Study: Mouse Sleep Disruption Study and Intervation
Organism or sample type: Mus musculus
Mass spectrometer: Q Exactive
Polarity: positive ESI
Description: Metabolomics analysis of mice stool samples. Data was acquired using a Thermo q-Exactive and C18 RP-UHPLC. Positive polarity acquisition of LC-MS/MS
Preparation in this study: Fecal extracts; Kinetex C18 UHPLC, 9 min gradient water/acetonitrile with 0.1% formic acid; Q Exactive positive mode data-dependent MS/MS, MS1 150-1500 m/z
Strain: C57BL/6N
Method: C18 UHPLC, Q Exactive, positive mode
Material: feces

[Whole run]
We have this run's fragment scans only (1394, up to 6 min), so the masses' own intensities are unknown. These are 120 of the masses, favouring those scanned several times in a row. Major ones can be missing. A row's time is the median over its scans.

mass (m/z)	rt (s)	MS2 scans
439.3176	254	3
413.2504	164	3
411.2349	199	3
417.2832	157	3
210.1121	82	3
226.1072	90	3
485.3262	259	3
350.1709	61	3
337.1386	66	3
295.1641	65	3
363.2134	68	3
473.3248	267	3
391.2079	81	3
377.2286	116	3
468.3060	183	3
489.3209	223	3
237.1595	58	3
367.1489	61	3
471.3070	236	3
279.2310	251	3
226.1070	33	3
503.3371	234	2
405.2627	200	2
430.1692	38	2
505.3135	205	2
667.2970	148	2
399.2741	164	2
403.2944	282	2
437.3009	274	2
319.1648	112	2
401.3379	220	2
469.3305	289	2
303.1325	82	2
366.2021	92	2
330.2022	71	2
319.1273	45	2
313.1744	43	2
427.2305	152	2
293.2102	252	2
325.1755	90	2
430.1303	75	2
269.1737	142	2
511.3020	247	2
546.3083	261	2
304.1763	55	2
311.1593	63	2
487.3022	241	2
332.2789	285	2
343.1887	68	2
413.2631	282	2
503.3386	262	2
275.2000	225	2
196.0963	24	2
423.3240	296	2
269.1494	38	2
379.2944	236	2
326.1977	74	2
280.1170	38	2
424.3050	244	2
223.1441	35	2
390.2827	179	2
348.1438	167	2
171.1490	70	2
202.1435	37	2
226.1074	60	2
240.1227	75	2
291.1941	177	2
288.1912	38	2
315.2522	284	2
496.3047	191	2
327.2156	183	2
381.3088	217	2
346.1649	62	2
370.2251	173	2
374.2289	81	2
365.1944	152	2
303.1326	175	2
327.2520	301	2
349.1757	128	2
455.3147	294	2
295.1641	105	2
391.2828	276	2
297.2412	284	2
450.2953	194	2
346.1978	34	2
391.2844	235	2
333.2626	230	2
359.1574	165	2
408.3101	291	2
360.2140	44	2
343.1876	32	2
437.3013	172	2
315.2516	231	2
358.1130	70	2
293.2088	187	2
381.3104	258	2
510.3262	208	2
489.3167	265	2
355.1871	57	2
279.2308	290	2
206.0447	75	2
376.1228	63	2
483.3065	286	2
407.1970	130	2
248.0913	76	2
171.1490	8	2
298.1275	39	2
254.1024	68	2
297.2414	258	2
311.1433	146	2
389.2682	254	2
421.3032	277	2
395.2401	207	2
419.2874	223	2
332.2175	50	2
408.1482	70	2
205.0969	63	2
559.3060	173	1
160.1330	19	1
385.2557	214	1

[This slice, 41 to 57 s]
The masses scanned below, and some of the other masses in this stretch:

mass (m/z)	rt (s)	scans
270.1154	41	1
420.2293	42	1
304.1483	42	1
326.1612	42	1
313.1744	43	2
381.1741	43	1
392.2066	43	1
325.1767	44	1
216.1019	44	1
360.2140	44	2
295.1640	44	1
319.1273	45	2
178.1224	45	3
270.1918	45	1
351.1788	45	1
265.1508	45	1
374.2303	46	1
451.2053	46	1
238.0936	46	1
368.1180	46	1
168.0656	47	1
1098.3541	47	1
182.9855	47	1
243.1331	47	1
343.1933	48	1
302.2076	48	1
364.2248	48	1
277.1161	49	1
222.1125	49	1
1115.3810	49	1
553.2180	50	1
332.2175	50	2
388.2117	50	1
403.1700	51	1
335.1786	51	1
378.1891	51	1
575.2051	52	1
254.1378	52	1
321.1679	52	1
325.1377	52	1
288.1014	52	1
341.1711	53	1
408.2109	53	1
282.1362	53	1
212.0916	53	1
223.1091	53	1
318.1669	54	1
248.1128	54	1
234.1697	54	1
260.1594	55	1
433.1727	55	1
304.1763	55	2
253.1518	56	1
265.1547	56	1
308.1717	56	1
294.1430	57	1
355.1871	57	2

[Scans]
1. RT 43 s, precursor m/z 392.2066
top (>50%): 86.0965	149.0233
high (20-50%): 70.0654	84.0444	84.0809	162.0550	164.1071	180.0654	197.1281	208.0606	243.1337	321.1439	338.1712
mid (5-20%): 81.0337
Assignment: Fragments with one fitting formula: 86.0965 C5H12N+, 84.0809 C5H10N+, 84.0444 C4H6NO+, 81.0337 C5H5O+, 70.0654 C4H8N+. Commonly read as 86.0965 (leucine or isoleucine immonium), 84.0809 (lysine or pipecolate immonium), 84.0444 (glutamate or glutamine fragment), though other structures fit.

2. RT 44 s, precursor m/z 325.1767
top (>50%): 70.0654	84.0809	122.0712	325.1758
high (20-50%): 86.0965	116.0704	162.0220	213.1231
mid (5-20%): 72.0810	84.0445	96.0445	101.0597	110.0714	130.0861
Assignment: Tentative composition C16H25N2O5+. This spectrum alone may not be enough to confirm it.
Peaks: 70.0654 = C4H8N+; 72.0810 = C4H10N+; 84.0445 = C4H6NO+; 84.0809 = C5H10N+; 86.0965 = C5H12N+; 96.0445 = C5H6NO+; 101.0597 = C5H9O2+; 116.0704 = C5H10NO2+; 213.1231 = C10H17N2O3+; 325.1758 = precursor

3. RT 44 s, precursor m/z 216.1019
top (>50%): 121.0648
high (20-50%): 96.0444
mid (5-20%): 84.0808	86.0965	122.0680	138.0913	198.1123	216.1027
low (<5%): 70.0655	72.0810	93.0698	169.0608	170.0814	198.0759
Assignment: Tentative composition C13H14NO2+.
Peaks: 84.0808 = C5H10N+; 96.0444 = C5H6NO+; 121.0648 = C8H9O+ (loss of C5H5NO); 216.1027 = precursor

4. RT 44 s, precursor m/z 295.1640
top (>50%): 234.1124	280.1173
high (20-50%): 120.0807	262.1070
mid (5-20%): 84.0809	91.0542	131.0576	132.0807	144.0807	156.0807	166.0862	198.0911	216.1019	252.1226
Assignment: Tentative composition C15H23N2O4+. A better scan would help confirm this.
Peaks: 84.0809 = C5H10N+; 91.0542 = C7H7+; 120.0807 = C8H10N+; 132.0807 = C9H10N+; 144.0807 = C10H10N+; 156.0807 = C11H10N+; 166.0862 = C9H12NO2+; 198.0911 = C13H12NO+; 216.1019 = C13H14NO2+; 234.1124 = C13H16NO3+ (loss of C2H7NO); 252.1226 = C13H18NO4+ (loss of C2H5N)

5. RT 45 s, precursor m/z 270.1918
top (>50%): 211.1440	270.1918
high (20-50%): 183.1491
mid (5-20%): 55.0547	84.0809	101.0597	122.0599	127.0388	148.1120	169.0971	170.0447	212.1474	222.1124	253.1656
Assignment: Tentative composition C12H24N5O2+.
Possible structures for C12H23N5O2 [M+H]+ (probability): cyclo(L-Leu-Arg), CC(C)CC1NC(=O)C(CCCNC(=N)N)NC1=O: 39%; CCC(C)C1NC(=O)C(CCCNC(=N)N)NC1=O (in silico): 3%; not listed: 58%
Peaks: 55.0547 = C4H7+; 84.0809 = C5H10N+; 101.0597 = C5H9O2+; 122.0599 = C7H8NO+; 148.1120 = C10H14N+; 169.0971 = C8H13N2O2+; 183.1491 = C10H19N2O+ (loss of C2H5N3O); 211.1440 = C11H19N2O2+ (loss of CH5N3); 253.1656 = C12H21N4O2+ (loss of NH3); 270.1918 = precursor

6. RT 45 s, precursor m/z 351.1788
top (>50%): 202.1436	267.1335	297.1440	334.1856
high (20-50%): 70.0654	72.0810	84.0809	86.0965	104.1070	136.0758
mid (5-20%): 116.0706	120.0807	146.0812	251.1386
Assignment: Fragments with one fitting formula: 146.0812 C6H12NO3+, 136.0758 C8H10NO+, 120.0807 C8H10N+, 116.0706 C5H10NO2+, 104.1070 C5H14NO+, 86.0965 C5H12N+, 84.0809 C5H10N+, 72.0810 C4H10N+, 70.0654 C4H8N+. Commonly read as 136.0758 (tyrosine immonium), 120.0807 (phenylalanine immonium), 104.1070 (choline), though other structures fit.

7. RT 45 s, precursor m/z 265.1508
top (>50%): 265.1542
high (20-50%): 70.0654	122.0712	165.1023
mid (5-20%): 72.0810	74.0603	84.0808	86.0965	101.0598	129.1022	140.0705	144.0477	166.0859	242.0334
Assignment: Fragments with one fitting formula: 86.0965 C5H12N+, 84.0808 C5H10N+, 74.0603 C3H8NO+, 72.0810 C4H10N+, 70.0654 C4H8N+. Commonly read as 86.0965 (leucine or isoleucine immonium), 84.0808 (lysine or pipecolate immonium), 70.0654 (proline immonium), though other structures fit.

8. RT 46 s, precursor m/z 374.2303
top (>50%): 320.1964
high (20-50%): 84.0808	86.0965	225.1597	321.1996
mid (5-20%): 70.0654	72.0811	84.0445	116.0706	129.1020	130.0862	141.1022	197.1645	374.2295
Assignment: Fragments with one fitting formula: 116.0706 C5H10NO2+, 86.0965 C5H12N+, 84.0808 C5H10N+, 84.0445 C4H6NO+, 72.0811 C4H10N+, 70.0654 C4H8N+. Commonly read as 86.0965 (leucine or isoleucine immonium), 84.0808 (lysine or pipecolate immonium), 70.0654 (proline immonium), though other structures fit.

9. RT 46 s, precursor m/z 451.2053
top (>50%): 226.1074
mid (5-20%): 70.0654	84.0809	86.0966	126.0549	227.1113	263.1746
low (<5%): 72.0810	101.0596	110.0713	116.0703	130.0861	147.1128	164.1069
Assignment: Tentative composition C22H31N2O8+. Another ion of the same compound would help confirm this.
Peaks: 70.0654 = C4H8N+; 84.0809 = C5H10N+; 86.0966 = C5H12N+; 101.0596 = C5H9O2+; 116.0703 = C5H10NO2+; 126.0549 = C6H8NO2+; 226.1074 = C11H16NO4+; 263.1746 = C15H23N2O2+

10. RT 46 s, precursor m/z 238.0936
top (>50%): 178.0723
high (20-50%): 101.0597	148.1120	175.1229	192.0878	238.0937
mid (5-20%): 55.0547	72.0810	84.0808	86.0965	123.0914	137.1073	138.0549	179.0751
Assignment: Tentative composition C9H12N5O3+.
Peaks: 55.0547 = C4H7+; 84.0808 = C5H10N+; 101.0597 = C5H9O2+; 123.0914 = C7H11N2+; 138.0549 = C7H8NO2+; 178.0723 = C7H8N5O+ (loss of C2H4O2); 192.0878 = C8H10N5O+ (loss of CH2O2); 238.0937 = precursor

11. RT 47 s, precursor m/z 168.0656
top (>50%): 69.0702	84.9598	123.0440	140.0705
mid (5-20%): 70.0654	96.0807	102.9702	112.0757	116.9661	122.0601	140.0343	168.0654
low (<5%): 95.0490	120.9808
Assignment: Tentative composition C8H10NO3+.
Peaks: 69.0702 = C5H9+ (loss of C3HNO3); 70.0654 = C4H8N+ (loss of C4H2O3); 95.0490 = C6H7O+ (loss of C2H3NO2); 96.0807 = C6H10N+ (loss of C2O3); 112.0757 = C6H10NO+ (loss of C2O2); 122.0601 = C7H8NO+ (loss of CH2O2); 123.0440 = C7H7O2+ (loss of CH3NO); 140.0343 = C6H6NO3+ (loss of C2H4); 140.0705 = C7H10NO2+ (loss of CO); 168.0654 = precursor

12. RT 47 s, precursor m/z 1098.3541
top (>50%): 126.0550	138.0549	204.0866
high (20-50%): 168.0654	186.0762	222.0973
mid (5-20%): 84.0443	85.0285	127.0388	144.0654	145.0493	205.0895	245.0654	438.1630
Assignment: Fragments with one fitting formula: 144.0654 C6H10NO3+, 85.0285 C4H5O2+, 84.0443 C4H6NO+.

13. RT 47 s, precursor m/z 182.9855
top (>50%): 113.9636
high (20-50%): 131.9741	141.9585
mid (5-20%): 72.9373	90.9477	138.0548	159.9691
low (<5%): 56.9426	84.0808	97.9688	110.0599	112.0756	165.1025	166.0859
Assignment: Likely inorganic or metal-containing ion.

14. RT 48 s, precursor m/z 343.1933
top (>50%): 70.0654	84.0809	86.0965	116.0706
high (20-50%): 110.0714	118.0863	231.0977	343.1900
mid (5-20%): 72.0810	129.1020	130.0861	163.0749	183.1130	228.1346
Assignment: Fragments with one fitting formula: 118.0863 C5H12NO2+, 116.0706 C5H10NO2+, 86.0965 C5H12N+, 84.0809 C5H10N+, 72.0810 C4H10N+, 70.0654 C4H8N+. Commonly read as 86.0965 (leucine or isoleucine immonium), 84.0809 (lysine or pipecolate immonium), 70.0654 (proline immonium), though other structures fit.

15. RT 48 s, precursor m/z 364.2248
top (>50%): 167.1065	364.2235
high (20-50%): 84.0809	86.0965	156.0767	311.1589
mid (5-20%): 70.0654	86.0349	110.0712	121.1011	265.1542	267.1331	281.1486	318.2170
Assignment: Fragments with one fitting formula: 86.0965 C5H12N+, 84.0809 C5H10N+, 70.0654 C4H8N+. Commonly read as 86.0965 (leucine or isoleucine immonium), 84.0809 (lysine or pipecolate immonium), 70.0654 (proline immonium), though other structures fit.

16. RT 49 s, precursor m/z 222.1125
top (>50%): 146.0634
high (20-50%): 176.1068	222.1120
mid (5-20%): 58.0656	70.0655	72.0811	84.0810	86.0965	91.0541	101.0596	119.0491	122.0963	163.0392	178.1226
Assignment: Likely formula C12H15NO3 ([M+H]+, ion C12H16NO3+).

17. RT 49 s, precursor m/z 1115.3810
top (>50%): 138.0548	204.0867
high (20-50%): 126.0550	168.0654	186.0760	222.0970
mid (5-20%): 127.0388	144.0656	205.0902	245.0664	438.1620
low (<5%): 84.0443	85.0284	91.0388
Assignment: Fragments with one fitting formula: 144.0656 C6H10NO3+, 126.0550 C6H8NO2+.

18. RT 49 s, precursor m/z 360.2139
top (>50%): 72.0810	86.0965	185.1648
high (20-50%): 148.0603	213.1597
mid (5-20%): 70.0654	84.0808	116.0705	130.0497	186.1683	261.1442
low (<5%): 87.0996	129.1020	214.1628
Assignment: [M+H]+ of C16H29N3O6; a weak lead is Leu-Val-Glu, CC(C)CC(N)C(=O)NC(C(=O)NC(CCC(=O)O)C(=O)O)C(C)C or something close to it. Class: Polypeptides.
Possible structures for C16H29N3O6 [M+H]+ (probability): Leu-Val-Glu, CC(C)CC(N)C(=O)NC(C(=O)NC(CCC(=O)O)C(=O)O)C(C)C: 8%; Val-Leu-Glu, CC(C)CC(NC(=O)C(N)C(C)C)C(=O)NC(CCC(=O)O)C(=O)O: 6%; not listed: 86%
Peaks: 70.0654 = C4H8N+; 72.0810 = C4H10N+; 84.0808 = C5H10N+; 86.0965 = C5H12N+; 116.0705 = C5H10NO2+; 129.1020 = C6H13N2O+; 130.0497 = C5H8NO3+; 148.0603 = C5H10NO4+; 185.1648 = C10H21N2O+; 213.1597 = C11H21N2O2+; 261.1442 = C11H21N2O5+ (loss of C5H9NO)

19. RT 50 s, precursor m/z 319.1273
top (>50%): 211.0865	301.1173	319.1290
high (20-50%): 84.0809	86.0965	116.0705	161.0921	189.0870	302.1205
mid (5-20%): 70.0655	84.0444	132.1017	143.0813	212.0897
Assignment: Likely metal adduct ion.

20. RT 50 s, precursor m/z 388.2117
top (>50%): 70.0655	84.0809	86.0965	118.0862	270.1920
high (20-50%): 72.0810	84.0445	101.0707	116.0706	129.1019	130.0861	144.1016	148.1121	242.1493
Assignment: Fragments with one fitting formula: 148.1121 C10H14N+, 118.0862 C5H12NO2+, 116.0706 C5H10NO2+, 101.0707 C4H9N2O+, 86.0965 C5H12N+, 84.0809 C5H10N+, 84.0445 C4H6NO+, 72.0810 C4H10N+, 70.0655 C4H8N+. Commonly read as 86.0965 (leucine or isoleucine immonium), 84.0809 (lysine or pipecolate immonium), 84.0445 (glutamate or glutamine fragment), though other structures fit.

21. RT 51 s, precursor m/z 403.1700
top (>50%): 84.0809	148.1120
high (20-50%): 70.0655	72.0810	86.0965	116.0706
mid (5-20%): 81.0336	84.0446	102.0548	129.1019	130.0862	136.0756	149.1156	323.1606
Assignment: Fragments with one fitting formula: 148.1120 C10H14N+, 116.0706 C5H10NO2+, 102.0548 C4H8NO2+, 86.0965 C5H12N+, 84.0809 C5H10N+, 84.0446 C4H6NO+, 72.0810 C4H10N+, 70.0655 C4H8N+. Commonly read as 86.0965 (leucine or isoleucine immonium), 84.0809 (lysine or pipecolate immonium), 70.0655 (proline immonium), though other structures fit. Ranked ion formulas (unconfirmed): C17H27N2O9+, score 0.36.

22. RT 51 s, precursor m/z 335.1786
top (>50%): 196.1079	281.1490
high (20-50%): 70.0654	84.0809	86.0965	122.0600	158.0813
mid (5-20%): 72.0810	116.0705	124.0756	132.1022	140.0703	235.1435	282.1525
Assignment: Likely formula C14H26N2O7 ([M+H]+, ion C14H27N2O7+).
Peaks: 70.0654 = C4H8N+; 72.0810 = C4H10N+; 84.0809 = C5H10N+; 86.0965 = C5H12N+; 116.0705 = C5H10NO2+; 122.0600 = C7H8NO+; 124.0756 = C7H10NO+; 132.1022 = C6H14NO2+; 140.0703 = C7H10NO2+; 158.0813 = C7H12NO3+; 196.1079 = C11H16O3+•; 235.1435 = C13H19N2O2+; 281.1490 = C14H21N2O4+ (loss of 3 H2O)

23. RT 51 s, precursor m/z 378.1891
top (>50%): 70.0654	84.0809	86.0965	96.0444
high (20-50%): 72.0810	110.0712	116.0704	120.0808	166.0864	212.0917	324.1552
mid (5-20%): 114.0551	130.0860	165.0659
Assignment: Fragments with one fitting formula: 120.0808 C8H10N+, 116.0704 C5H10NO2+, 114.0551 C5H8NO2+, 86.0965 C5H12N+, 84.0809 C5H10N+, 72.0810 C4H10N+, 70.0654 C4H8N+. Commonly read as 120.0808 (phenylalanine immonium), 86.0965 (leucine or isoleucine immonium), 84.0809 (lysine or pipecolate immonium), though other structures fit.

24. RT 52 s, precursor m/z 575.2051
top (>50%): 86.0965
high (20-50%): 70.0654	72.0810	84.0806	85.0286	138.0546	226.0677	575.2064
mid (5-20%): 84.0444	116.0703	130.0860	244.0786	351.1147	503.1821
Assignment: Likely formula C22H36N2O14 ([M+Na]+, ion C22H36N2NaO14+). Another ion of the same compound would help confirm this.
Peaks: 70.0654 = C4H8N+; 72.0810 = C4H10N+; 84.0444 = C4H6NO+; 84.0806 = C5H10N+; 85.0286 = C4H5O2+; 86.0965 = C5H12N+; 116.0703 = C5H10NO2+; 138.0546 = C7H8NO2+; 226.0677 = C8H13NNaO5+; 244.0786 = C8H15NNaO6+; 503.1821 = C19H32N2NaO12+ (loss of C3H4O2); 575.2064 = precursor

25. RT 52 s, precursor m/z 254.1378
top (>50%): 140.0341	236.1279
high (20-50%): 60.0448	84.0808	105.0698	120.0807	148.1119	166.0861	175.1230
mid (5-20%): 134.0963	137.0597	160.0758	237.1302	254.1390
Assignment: Likely formula C13H19NO4 ([M+H]+, ion C13H20NO4+).
Peaks: 60.0448 = C2H6NO+; 84.0808 = C5H10N+; 105.0698 = C8H9+; 120.0807 = C8H10N+; 134.0963 = C9H12N+; 137.0597 = C8H9O2+; 140.0341 = C6H6NO3+; 148.1119 = C10H14N+; 160.0758 = C10H10NO+; 166.0861 = C9H12NO2+ (loss of C4H8O2); 236.1279 = C13H18NO3+ (loss of H2O); 254.1390 = precursor

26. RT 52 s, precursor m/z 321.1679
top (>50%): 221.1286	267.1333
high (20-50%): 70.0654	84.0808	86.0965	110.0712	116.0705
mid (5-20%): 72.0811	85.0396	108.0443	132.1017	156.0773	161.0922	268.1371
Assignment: Fragments with one fitting formula: 116.0705 C5H10NO2+, 86.0965 C5H12N+, 85.0396 C3H5N2O+, 84.0808 C5H10N+, 72.0811 C4H10N+, 70.0654 C4H8N+. Commonly read as 86.0965 (leucine or isoleucine immonium), 84.0808 (lysine or pipecolate immonium), 70.0654 (proline immonium), though other structures fit.

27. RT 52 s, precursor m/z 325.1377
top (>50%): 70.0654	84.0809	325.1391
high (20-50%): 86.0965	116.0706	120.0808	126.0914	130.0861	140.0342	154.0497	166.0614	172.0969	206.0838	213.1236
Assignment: Fragments with one fitting formula: 140.0342 C6H6NO3+, 120.0808 C8H10N+, 116.0706 C5H10NO2+, 86.0965 C5H12N+, 84.0809 C5H10N+, 70.0654 C4H8N+. Commonly read as 120.0808 (phenylalanine immonium), 86.0965 (leucine or isoleucine immonium), 84.0809 (lysine or pipecolate immonium), though other structures fit. Ranked ion formulas (unconfirmed): C15H21N2O6+, score 0.17.

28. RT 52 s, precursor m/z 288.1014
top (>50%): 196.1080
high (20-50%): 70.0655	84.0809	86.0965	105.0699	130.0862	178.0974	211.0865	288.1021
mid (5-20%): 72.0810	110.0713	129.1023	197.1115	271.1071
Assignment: Fragments with one fitting formula: 105.0699 C8H9+, 86.0965 C5H12N+, 84.0809 C5H10N+, 72.0810 C4H10N+, 70.0655 C4H8N+. Commonly read as 86.0965 (leucine or isoleucine immonium), 84.0809 (lysine or pipecolate immonium), 70.0655 (proline immonium), though other structures fit. Ranked ion formulas (unconfirmed): C11H18N3O4S+, score 0.10.

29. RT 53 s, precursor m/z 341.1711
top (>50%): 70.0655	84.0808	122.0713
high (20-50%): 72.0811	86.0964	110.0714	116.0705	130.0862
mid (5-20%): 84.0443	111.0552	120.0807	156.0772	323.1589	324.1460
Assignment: Losses from the precursor: NH3 to 324.1460. Fragments with one fitting formula: 120.0807 C8H10N+, 116.0705 C5H10NO2+, 111.0552 C5H7N2O+, 86.0964 C5H12N+, 84.0808 C5H10N+, 84.0443 C4H6NO+, 72.0811 C4H10N+, 70.0655 C4H8N+. Commonly read as 86.0964 (leucine or isoleucine immonium), 84.0808 (lysine or pipecolate immonium), 70.0655 (proline immonium), though other structures fit. Ranked ion formulas (unconfirmed): C17H21N6O2+, score 0.30.

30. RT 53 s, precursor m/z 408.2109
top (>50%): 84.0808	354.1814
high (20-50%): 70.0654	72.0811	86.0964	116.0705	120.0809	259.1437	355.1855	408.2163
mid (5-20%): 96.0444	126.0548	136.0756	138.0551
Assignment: Losses from the precursor: 3 H2O to 354.1814. Fragments with one fitting formula: 138.0551 C7H8NO2+, 120.0809 C8H10N+, 116.0705 C5H10NO2+, 86.0964 C5H12N+, 84.0808 C5H10N+, 72.0811 C4H10N+, 70.0654 C4H8N+. Commonly read as 120.0809 (phenylalanine immonium), 86.0964 (leucine or isoleucine immonium), 84.0808 (lysine or pipecolate immonium), though other structures fit. Ranked ion formulas (unconfirmed): C20H30N3O6+, score 0.09.

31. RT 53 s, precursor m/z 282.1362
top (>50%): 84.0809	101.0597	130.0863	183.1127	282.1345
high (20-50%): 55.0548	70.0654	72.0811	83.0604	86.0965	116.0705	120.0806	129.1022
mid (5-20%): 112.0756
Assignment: Fragments with one fitting formula: 120.0806 C8H10N+, 116.0705 C5H10NO2+, 86.0965 C5H12N+, 84.0809 C5H10N+, 83.0604 C4H7N2+, 72.0811 C4H10N+, 70.0654 C4H8N+, 55.0548 C4H7+. Commonly read as 120.0806 (phenylalanine immonium), 86.0965 (leucine or isoleucine immonium), 84.0809 (lysine or pipecolate immonium), though other structures fit.

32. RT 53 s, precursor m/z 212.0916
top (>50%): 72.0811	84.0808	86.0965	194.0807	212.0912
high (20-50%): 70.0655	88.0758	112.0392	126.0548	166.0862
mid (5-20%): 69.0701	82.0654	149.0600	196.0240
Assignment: The ion is C10H14NO4+.
Peaks: 69.0701 = C5H9+; 70.0655 = C4H8N+; 72.0811 = C4H10N+; 82.0654 = C5H8N+; 84.0808 = C5H10N+; 88.0758 = C4H10NO+; 112.0392 = C5H6NO2+; 126.0548 = C6H8NO2+ (loss of C4H6O2); 149.0600 = C9H9O2+ (loss of CH5NO2); 166.0862 = C9H12NO2+ (loss of CH2O2); 194.0807 = C10H12NO3+ (loss of H2O); 212.0912 = precursor

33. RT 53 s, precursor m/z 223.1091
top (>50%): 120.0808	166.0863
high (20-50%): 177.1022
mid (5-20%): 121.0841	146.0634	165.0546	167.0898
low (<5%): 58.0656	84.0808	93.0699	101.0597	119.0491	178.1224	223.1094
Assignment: [M+H]+ of C11H14N2O3; probably Glycyl-phenylalanine, NCC(=O)NC(Cc1ccccc1)C(=O)O or a near isomer. Class: Carboxylic acids and derivatives.
Peaks: 58.0656 = C3H8N+; 93.0699 = C7H9+; 120.0808 = C8H10N+; 165.0546 = C9H9O3+ (loss of C2H6N2); 166.0863 = C9H12NO2+ (loss of C2H3NO); 177.1022 = C10H13N2O+ (loss of CH2O2); 223.1094 = precursor

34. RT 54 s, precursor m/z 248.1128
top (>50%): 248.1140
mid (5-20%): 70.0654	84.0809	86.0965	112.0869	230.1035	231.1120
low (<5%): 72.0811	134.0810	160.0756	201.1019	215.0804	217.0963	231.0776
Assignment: Tentative composition C11H14N5O2+. A better scan would help confirm this.
Peaks: 70.0654 = C4H8N+; 72.0811 = C4H10N+; 84.0809 = C5H10N+; 112.0869 = C5H10N3+; 201.1019 = C10H11N5+•; 215.0804 = C10H9N5O+•; 217.0963 = C10H11N5O+•; 230.1035 = C11H12N5O+ (loss of H2O); 231.1120 = C11H13N5O+•; 248.1140 = precursor

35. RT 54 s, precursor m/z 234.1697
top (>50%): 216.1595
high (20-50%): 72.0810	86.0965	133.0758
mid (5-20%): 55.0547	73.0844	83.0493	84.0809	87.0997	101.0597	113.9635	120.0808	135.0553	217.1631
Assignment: Likely formula C11H23NO4 ([M+H]+, ion C11H24NO4+).
Peaks: 55.0547 = C4H7+; 72.0810 = C4H10N+; 83.0493 = C5H7O+; 84.0809 = C5H10N+; 86.0965 = C5H12N+; 101.0597 = C5H9O2+; 120.0808 = C8H10N+; 216.1595 = C11H22NO3+ (loss of H2O)

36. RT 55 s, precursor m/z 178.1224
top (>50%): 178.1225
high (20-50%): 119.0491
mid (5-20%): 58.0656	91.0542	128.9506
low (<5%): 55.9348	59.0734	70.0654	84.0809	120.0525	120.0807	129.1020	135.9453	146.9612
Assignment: [M]+ of C11H16NO, probably trimethyl(phenacyl)azanium, C[N+](C)(C)CC(=O)c1ccccc1.
Possible structures for C11H16NO [M]+ (probability): trimethyl(phenacyl)azanium, C[N+](C)(C)CC(=O)c1ccccc1: 74%; not listed: 26%
Peaks: 58.0656 = C3H8N+ dimethyliminium; 70.0654 = C4H8N+; 84.0809 = C5H10N+ (loss of C6H6O); 91.0542 = C7H7+ (loss of C4H9NO); 119.0491 = C8H7O+ (*CC(=O)c1ccccc1); 120.0807 = C8H10N+ (loss of C3H6O); 178.1225 = precursor

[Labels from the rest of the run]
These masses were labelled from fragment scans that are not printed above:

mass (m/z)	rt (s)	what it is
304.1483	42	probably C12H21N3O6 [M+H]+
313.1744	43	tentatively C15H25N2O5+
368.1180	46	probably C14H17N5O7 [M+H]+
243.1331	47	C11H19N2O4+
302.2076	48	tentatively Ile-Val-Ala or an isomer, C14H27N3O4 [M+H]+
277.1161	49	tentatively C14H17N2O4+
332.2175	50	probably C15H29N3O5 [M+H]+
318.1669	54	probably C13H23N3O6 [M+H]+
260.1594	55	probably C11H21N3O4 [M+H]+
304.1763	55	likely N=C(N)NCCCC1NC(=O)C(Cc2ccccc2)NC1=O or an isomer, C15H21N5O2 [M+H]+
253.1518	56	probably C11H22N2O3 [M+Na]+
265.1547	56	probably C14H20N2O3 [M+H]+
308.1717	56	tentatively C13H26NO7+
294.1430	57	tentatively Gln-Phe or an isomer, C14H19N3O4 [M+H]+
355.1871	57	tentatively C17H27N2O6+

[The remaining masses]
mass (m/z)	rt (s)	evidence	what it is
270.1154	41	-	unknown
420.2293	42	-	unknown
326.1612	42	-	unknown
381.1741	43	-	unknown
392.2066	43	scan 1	unknown
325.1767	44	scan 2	tentatively C16H25N2O5+
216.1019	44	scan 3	tentatively C13H14NO2+
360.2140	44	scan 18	tentatively Leu-Val-Glu or an isomer, C16H29N3O6 [M+H]+
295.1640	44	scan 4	tentatively C15H23N2O4+
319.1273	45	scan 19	probably a metal adduct ion
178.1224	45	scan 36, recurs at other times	likely trimethyl(phenacyl)azanium, C11H16NO [M]+ (perhaps background, or a peak's tail)
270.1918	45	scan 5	tentatively C12H24N5O2+
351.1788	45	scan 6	unknown
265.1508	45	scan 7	unknown
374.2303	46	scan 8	unknown
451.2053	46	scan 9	tentatively C22H31N2O8+
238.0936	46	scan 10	tentatively C9H12N5O3+
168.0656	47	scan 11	tentatively C8H10NO3+
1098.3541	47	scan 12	unknown
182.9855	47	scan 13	probably an inorganic or metal-containing ion
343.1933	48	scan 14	unknown
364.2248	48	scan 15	unknown
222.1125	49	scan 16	probably C12H15NO3 [M+H]+
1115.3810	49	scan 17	unknown
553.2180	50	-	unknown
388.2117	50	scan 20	unknown
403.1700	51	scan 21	unknown
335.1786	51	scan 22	probably C14H26N2O7 [M+H]+
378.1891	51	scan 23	unknown
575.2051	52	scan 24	probably C22H36N2O14 [M+Na]+
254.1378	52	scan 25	probably C13H19NO4 [M+H]+
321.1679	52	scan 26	unknown
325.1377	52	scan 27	unknown
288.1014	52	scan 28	unknown
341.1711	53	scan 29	unknown
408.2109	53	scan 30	unknown
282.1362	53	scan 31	unknown
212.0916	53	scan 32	C10H14NO4+
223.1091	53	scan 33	likely Glycyl-phenylalanine or an isomer, C11H14N2O3 [M+H]+
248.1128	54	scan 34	tentatively C11H14N5O2+
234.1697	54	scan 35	probably C11H23NO4 [M+H]+
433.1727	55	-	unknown